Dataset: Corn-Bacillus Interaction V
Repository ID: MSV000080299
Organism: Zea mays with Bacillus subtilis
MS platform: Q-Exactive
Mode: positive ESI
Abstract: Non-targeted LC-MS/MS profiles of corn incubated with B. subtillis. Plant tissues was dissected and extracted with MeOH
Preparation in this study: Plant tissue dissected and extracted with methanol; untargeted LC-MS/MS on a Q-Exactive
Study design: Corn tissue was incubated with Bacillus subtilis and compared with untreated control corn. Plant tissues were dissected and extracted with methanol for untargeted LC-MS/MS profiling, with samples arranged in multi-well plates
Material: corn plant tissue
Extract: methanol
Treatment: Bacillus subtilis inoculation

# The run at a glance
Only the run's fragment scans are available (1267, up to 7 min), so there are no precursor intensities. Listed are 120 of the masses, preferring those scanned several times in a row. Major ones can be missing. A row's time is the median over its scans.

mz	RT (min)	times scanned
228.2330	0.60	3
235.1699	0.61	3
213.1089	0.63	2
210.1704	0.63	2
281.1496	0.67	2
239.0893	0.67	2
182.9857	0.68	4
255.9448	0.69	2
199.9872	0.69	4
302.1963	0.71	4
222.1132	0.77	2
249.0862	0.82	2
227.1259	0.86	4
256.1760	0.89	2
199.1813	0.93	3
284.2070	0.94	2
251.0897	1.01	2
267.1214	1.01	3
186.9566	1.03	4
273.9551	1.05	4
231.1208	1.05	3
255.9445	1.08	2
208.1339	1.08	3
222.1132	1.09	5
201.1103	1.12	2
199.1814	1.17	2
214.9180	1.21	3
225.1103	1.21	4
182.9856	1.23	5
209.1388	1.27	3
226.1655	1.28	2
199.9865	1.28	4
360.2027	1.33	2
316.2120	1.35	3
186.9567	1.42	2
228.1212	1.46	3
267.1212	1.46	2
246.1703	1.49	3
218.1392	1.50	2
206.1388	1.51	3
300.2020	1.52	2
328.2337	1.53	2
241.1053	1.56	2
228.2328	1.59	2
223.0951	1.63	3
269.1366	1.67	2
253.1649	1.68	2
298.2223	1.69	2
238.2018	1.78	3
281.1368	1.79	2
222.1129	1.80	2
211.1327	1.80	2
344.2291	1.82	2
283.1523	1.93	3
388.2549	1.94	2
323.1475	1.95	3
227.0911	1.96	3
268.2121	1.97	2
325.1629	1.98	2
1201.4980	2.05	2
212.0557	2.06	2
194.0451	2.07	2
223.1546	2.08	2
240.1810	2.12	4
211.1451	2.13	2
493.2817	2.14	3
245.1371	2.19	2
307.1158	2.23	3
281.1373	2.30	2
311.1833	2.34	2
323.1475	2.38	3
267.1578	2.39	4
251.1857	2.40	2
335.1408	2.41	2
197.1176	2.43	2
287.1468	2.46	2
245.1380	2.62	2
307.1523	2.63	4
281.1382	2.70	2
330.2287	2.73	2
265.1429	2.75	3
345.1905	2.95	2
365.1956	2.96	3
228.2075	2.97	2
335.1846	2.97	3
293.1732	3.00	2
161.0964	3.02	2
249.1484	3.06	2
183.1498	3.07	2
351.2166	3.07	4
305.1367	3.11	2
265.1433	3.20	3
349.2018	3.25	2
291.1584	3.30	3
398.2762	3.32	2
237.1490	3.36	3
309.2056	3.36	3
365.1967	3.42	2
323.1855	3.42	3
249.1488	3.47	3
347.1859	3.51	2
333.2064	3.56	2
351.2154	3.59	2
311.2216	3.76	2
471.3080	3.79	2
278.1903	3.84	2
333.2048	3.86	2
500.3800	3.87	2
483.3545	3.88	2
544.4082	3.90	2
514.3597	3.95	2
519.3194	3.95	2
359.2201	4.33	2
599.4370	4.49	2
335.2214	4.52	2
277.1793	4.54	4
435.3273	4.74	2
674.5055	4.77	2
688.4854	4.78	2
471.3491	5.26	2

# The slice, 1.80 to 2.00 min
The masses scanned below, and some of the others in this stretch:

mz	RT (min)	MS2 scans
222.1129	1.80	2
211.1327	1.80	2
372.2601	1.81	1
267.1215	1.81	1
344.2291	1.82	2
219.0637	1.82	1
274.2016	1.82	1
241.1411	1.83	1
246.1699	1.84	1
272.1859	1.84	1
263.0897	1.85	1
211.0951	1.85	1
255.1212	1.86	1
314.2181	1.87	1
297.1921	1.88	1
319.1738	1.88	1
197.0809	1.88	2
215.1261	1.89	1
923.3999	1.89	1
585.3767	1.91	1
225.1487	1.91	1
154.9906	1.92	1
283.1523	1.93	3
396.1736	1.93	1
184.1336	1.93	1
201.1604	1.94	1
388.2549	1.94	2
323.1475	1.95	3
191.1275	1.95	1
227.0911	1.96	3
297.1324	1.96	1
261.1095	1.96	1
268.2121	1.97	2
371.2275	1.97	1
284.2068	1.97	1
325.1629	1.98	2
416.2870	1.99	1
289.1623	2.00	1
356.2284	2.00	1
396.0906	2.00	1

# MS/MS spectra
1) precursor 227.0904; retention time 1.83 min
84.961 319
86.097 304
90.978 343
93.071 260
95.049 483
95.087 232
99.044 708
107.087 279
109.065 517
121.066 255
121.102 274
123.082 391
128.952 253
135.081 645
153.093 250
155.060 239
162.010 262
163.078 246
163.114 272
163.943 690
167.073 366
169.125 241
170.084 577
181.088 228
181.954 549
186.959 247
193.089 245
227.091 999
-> Small ions: 135.081 C9H11O+, 109.065 C7H9O+, 99.044 C5H7O2+, 95.049 C6H7O+.

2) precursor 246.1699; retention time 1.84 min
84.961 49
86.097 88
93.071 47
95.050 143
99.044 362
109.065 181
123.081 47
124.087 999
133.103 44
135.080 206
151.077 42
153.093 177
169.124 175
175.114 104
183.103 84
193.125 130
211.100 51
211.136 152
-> Tentative composition C12H24NO4+. A better scan would help confirm this.

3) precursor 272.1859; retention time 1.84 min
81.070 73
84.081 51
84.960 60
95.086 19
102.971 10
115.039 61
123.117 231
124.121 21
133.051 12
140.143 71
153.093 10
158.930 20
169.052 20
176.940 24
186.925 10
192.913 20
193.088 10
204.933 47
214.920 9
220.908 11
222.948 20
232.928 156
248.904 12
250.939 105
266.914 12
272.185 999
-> Likely formula C14H25NO4 ([M+H]+, ion C14H26NO4+).
Ranked candidates for C14H25NO4 [M+H]+:
CC1(C)CC(OC(=O)CCCC(=O)O)CC(C)(C)N1, p=0.34
COC(=O)CCC(=O)OC1CC(C)(C)NC(C)(C)C1, p=0.21
CC(CC(=O)OC1CC(C)(C)NC(C)(C)C1)C(=O)O, p=0.04
something else, p=0.41
Peak assignments:
272.185 precursor
140.143 C9H18N+ (C5H8O4 lost)
123.117 C9H15+ (C5H11NO4 lost)
115.039 C5H7O3+ (C9H19NO lost)
95.086 C7H11+ (C7H15NO4 lost)
84.081 C5H10N+ (C9H16O4 lost)
81.070 C6H9+ (C8H17NO4 lost)

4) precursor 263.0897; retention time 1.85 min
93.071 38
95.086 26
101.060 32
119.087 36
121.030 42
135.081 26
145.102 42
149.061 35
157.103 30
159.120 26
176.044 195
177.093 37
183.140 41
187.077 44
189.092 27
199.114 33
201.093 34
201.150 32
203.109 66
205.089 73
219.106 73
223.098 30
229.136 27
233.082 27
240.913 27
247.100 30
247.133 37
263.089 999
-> Small ions: 135.081 C9H11O+, 101.060 C5H9O2+, 95.086 C7H11+.

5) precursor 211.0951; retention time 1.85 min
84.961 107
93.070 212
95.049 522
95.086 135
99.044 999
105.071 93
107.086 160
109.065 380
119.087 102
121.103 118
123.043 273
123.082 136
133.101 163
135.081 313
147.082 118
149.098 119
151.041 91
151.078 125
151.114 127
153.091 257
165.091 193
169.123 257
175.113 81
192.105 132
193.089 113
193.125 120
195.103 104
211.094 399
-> Tentative composition C9H16NaO4+. A better scan would help confirm this.
Peak assignments:
211.094 precursor
153.091 C9H13O2+
135.081 C9H11O+
123.043 C7H7O2+
109.065 C7H9O+
107.086 C8H11+
105.071 C8H9+
99.044 C5H7O2+ (C4H9NaO2 lost)
95.086 C7H11+ (C2H5NaO4 lost)
95.049 C6H7O+
93.070 C7H9+

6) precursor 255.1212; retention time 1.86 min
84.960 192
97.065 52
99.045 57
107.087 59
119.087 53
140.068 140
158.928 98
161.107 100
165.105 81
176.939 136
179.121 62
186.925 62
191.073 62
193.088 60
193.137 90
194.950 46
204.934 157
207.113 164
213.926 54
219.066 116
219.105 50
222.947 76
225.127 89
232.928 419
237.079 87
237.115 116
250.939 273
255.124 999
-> Small ions: 161.107 C10H13N2+, 99.045 C5H7O2+, 97.065 C6H9O+.

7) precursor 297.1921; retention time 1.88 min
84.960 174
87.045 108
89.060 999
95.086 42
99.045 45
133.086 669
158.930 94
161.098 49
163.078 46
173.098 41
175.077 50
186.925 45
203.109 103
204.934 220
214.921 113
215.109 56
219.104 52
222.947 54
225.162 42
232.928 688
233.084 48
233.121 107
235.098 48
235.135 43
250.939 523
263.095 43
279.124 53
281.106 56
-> Likely formula C13H28O7 ([M+H]+, ion C13H29O7+).

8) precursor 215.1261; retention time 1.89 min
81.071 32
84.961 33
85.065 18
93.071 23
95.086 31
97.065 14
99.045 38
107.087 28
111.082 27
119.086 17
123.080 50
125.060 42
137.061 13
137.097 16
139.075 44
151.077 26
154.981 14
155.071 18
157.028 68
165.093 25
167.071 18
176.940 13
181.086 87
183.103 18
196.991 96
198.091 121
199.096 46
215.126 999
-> Tentative composition C9H20NaO4+. Another ion of the same compound would help confirm this.

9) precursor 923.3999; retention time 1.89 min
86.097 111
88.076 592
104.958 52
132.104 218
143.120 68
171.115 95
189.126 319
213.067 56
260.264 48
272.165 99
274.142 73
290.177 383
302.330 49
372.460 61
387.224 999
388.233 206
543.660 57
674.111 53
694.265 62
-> Small ions: 88.076 C4H10NO+, 86.097 C5H12N+.

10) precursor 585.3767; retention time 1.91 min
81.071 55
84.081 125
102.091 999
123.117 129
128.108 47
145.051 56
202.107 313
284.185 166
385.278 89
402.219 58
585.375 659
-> Tentative composition C30H53N2O9+.
Ranked candidates for C30H52N2O9 [M+H]+:
CC1(C)CC(OC(=O)CCC(=O)OC2CC(C)(C)N(CCOC(=O)CCC(=O)O)C(C)(C)C2)CC(C)(C)N1CCO (in silico), p=0.10
something else, p=0.90
Peak assignments:
585.375 precursor
284.185 C15H26NO4+
202.107 C9H16NO4+
123.117 C9H15+
102.091 C5H12NO+
84.081 C5H10N+
81.071 C6H9+

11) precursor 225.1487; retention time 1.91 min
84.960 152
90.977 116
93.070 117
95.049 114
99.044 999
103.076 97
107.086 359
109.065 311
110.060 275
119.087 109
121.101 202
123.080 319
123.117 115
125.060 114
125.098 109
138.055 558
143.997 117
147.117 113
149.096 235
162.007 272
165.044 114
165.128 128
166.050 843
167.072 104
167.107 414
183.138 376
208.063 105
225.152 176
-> The ion is C13H21O3+.
Peak assignments:
183.138 C11H19O2+ (C2H2O lost)
167.107 C10H15O2+ (C3H6O lost)
165.128 C11H17O+ (C2H4O2 lost)
149.096 C10H13O+ (C3H8O2 lost)
147.117 C11H15+ (C2H6O3 lost)
125.060 C7H9O2+ (C6H12O lost)
123.117 C9H15+ (C4H6O3 lost)
123.080 C8H11O+ (C5H10O2 lost)
121.101 C9H13+ (C4H8O3 lost)
109.065 C7H9O+ (C6H12O2 lost)
107.086 C8H11+ (C5H10O3 lost)
103.076 C5H11O2+ (C8H10O lost)
99.044 C5H7O2+ (C8H14O lost)
95.049 C6H7O+ (C7H14O2 lost)
93.070 C7H9+ (C6H12O3 lost)

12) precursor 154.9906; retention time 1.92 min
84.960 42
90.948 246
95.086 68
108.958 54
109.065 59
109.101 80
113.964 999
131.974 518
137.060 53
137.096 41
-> Reads as iron adduct ion (FeC4H7N2O+).

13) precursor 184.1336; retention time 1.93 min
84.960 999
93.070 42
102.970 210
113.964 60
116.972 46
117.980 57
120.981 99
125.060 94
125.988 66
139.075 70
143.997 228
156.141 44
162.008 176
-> The ion is C10H18NO2+. Another ion of the same compound would help confirm this. Much of the strong signal is not assigned to this ion.

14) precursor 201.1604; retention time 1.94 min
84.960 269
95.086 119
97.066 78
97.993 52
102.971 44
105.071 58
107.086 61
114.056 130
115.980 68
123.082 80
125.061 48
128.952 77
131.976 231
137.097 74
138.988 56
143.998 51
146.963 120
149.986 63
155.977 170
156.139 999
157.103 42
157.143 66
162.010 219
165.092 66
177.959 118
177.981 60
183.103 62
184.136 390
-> The ion is C10H21N2O2+.

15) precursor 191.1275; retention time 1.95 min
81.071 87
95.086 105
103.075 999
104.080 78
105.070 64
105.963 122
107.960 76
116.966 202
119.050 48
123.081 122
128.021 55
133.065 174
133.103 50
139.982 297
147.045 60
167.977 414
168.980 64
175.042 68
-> Tentative composition C9H19O4+. The call may need more than this one scan.
Ranked candidates:
COCCOCCOCCOCCO as [M+H-H2O]+, p=0.08
1,4,7,10-tetraoxacyclotridecane, C1COCCOCCOCCOC1 as [M+H]+, p=0.03
something else, p=0.89
Peak assignments:
123.081 C8H11O+
105.070 C8H9+
103.075 C5H11O2+ (C4H8O2 lost)
95.086 C7H11+
81.071 C6H9+

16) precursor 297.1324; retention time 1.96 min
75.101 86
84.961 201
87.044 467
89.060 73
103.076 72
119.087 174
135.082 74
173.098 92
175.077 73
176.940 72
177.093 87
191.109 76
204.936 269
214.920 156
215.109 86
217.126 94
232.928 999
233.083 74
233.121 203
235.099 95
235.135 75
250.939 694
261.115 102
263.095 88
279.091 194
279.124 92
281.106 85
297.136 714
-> Small ions: 103.076 C5H11O2+, 89.060 C4H9O2+, 87.044 C4H7O2+.

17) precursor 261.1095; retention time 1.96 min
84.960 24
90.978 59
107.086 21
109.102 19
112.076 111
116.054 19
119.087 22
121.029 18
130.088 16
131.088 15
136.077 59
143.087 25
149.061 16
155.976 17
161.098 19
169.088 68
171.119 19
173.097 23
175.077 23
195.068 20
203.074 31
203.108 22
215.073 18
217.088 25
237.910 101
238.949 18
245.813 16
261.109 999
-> Tentative composition C13H18NaO4+. Another ion of the same compound would help confirm this.

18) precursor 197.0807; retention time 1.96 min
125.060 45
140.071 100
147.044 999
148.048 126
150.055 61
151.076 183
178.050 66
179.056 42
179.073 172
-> Likely formula C10H12O4 ([M+H]+, ion C10H13O4+).
Peak assignments:
151.076 C9H11O2+ (CH2O2 lost)
147.044 C9H7O2+
125.060 C7H9O2+ (C3H4O2 lost)

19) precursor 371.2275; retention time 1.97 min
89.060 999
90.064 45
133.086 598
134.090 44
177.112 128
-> Best structure, with high confidence: Octaethylene glycol, OCCOCCOCCOCCOCCOCCOCCOCCO (C16H34O9, [M+H]+). Likely class: Organooxygen compounds.
Ranked candidates for C16H34O9 [M+H]+:
Octaethylene glycol, OCCOCCOCCOCCOCCOCCOCCOCCO, p=0.92
something else, p=0.08
Peak assignments:
177.112 C8H17O4+ (C8H18O5 lost)
133.086 C6H13O3+
89.060 C4H9O2+

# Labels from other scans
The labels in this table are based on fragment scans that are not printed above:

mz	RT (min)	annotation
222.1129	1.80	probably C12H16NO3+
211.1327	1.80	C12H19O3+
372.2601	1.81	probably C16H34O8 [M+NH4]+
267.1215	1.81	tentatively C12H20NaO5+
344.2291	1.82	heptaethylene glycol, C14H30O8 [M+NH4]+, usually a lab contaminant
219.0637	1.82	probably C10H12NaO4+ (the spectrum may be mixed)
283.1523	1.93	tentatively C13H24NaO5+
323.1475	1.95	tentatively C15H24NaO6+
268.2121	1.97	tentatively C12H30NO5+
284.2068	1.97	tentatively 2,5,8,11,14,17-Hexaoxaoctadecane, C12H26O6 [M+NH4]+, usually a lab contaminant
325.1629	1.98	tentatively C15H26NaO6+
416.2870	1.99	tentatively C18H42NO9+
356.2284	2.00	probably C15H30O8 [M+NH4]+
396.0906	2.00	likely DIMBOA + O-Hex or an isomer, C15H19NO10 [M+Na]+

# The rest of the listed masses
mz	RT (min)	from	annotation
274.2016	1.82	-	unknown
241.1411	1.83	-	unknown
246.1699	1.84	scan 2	tentatively C12H24NO4+
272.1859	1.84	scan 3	probably C14H25NO4 [M+H]+
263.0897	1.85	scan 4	unknown
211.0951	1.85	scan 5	tentatively C9H16NaO4+
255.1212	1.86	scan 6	unknown
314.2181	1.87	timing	probably [M+NH4]+ of the molecule that gives 297.1921 (C13H28O7)
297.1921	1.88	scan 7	probably C13H28O7 [M+H]+
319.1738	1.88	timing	probably [M+Na]+ of the molecule that gives 297.1921 (C13H28O7)
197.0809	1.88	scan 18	probably C10H12O4 [M+H]+
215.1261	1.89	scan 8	tentatively C9H20NaO4+
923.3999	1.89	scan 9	unknown
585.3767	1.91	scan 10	tentatively C30H53N2O9+
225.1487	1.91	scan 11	C13H21O3+
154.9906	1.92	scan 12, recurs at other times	probably an iron adduct ion (perhaps background, or a peak's tail)
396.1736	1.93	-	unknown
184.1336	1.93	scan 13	probably C10H18NO2+ (the spectrum may be mixed)
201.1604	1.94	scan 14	probably C10H21N2O2+
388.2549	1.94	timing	probably [M+NH4]+ of the molecule that gives 371.2275 (Octaethylene glycol), usually a lab contaminant
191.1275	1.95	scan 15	tentatively C9H19O4+
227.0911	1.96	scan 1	unknown
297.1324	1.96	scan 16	unknown
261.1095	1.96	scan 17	tentatively C13H18NaO4+
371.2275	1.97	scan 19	Octaethylene glycol, C16H34O9 [M+H]+, usually a lab contaminant
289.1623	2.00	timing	probably [M+Na]+ of the molecule that gives 284.2068 (tentatively 2,5,8,11,14,17-Hexaoxaoctadecane), usually a lab contaminant

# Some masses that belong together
- At 1.88 min, 3 masses probably come from one molecule, C13H28O7: 297.1921 [M+H]+, 319.1738 [M+Na]+ and 314.2181 [M+NH4]+.
- At 1.97 min, 2 masses probably come from one molecule, Octaethylene glycol (C16H34O9), usually a lab contaminant: 371.2275 [M+H]+ and 388.2549 [M+NH4]+.
- At 1.97 min, 2 masses probably come from one molecule, tentatively 2,5,8,11,14,17-Hexaoxaoctadecane (C12H26O6), usually a lab contaminant: 284.2068 [M+NH4]+ and 289.1623 [M+Na]+.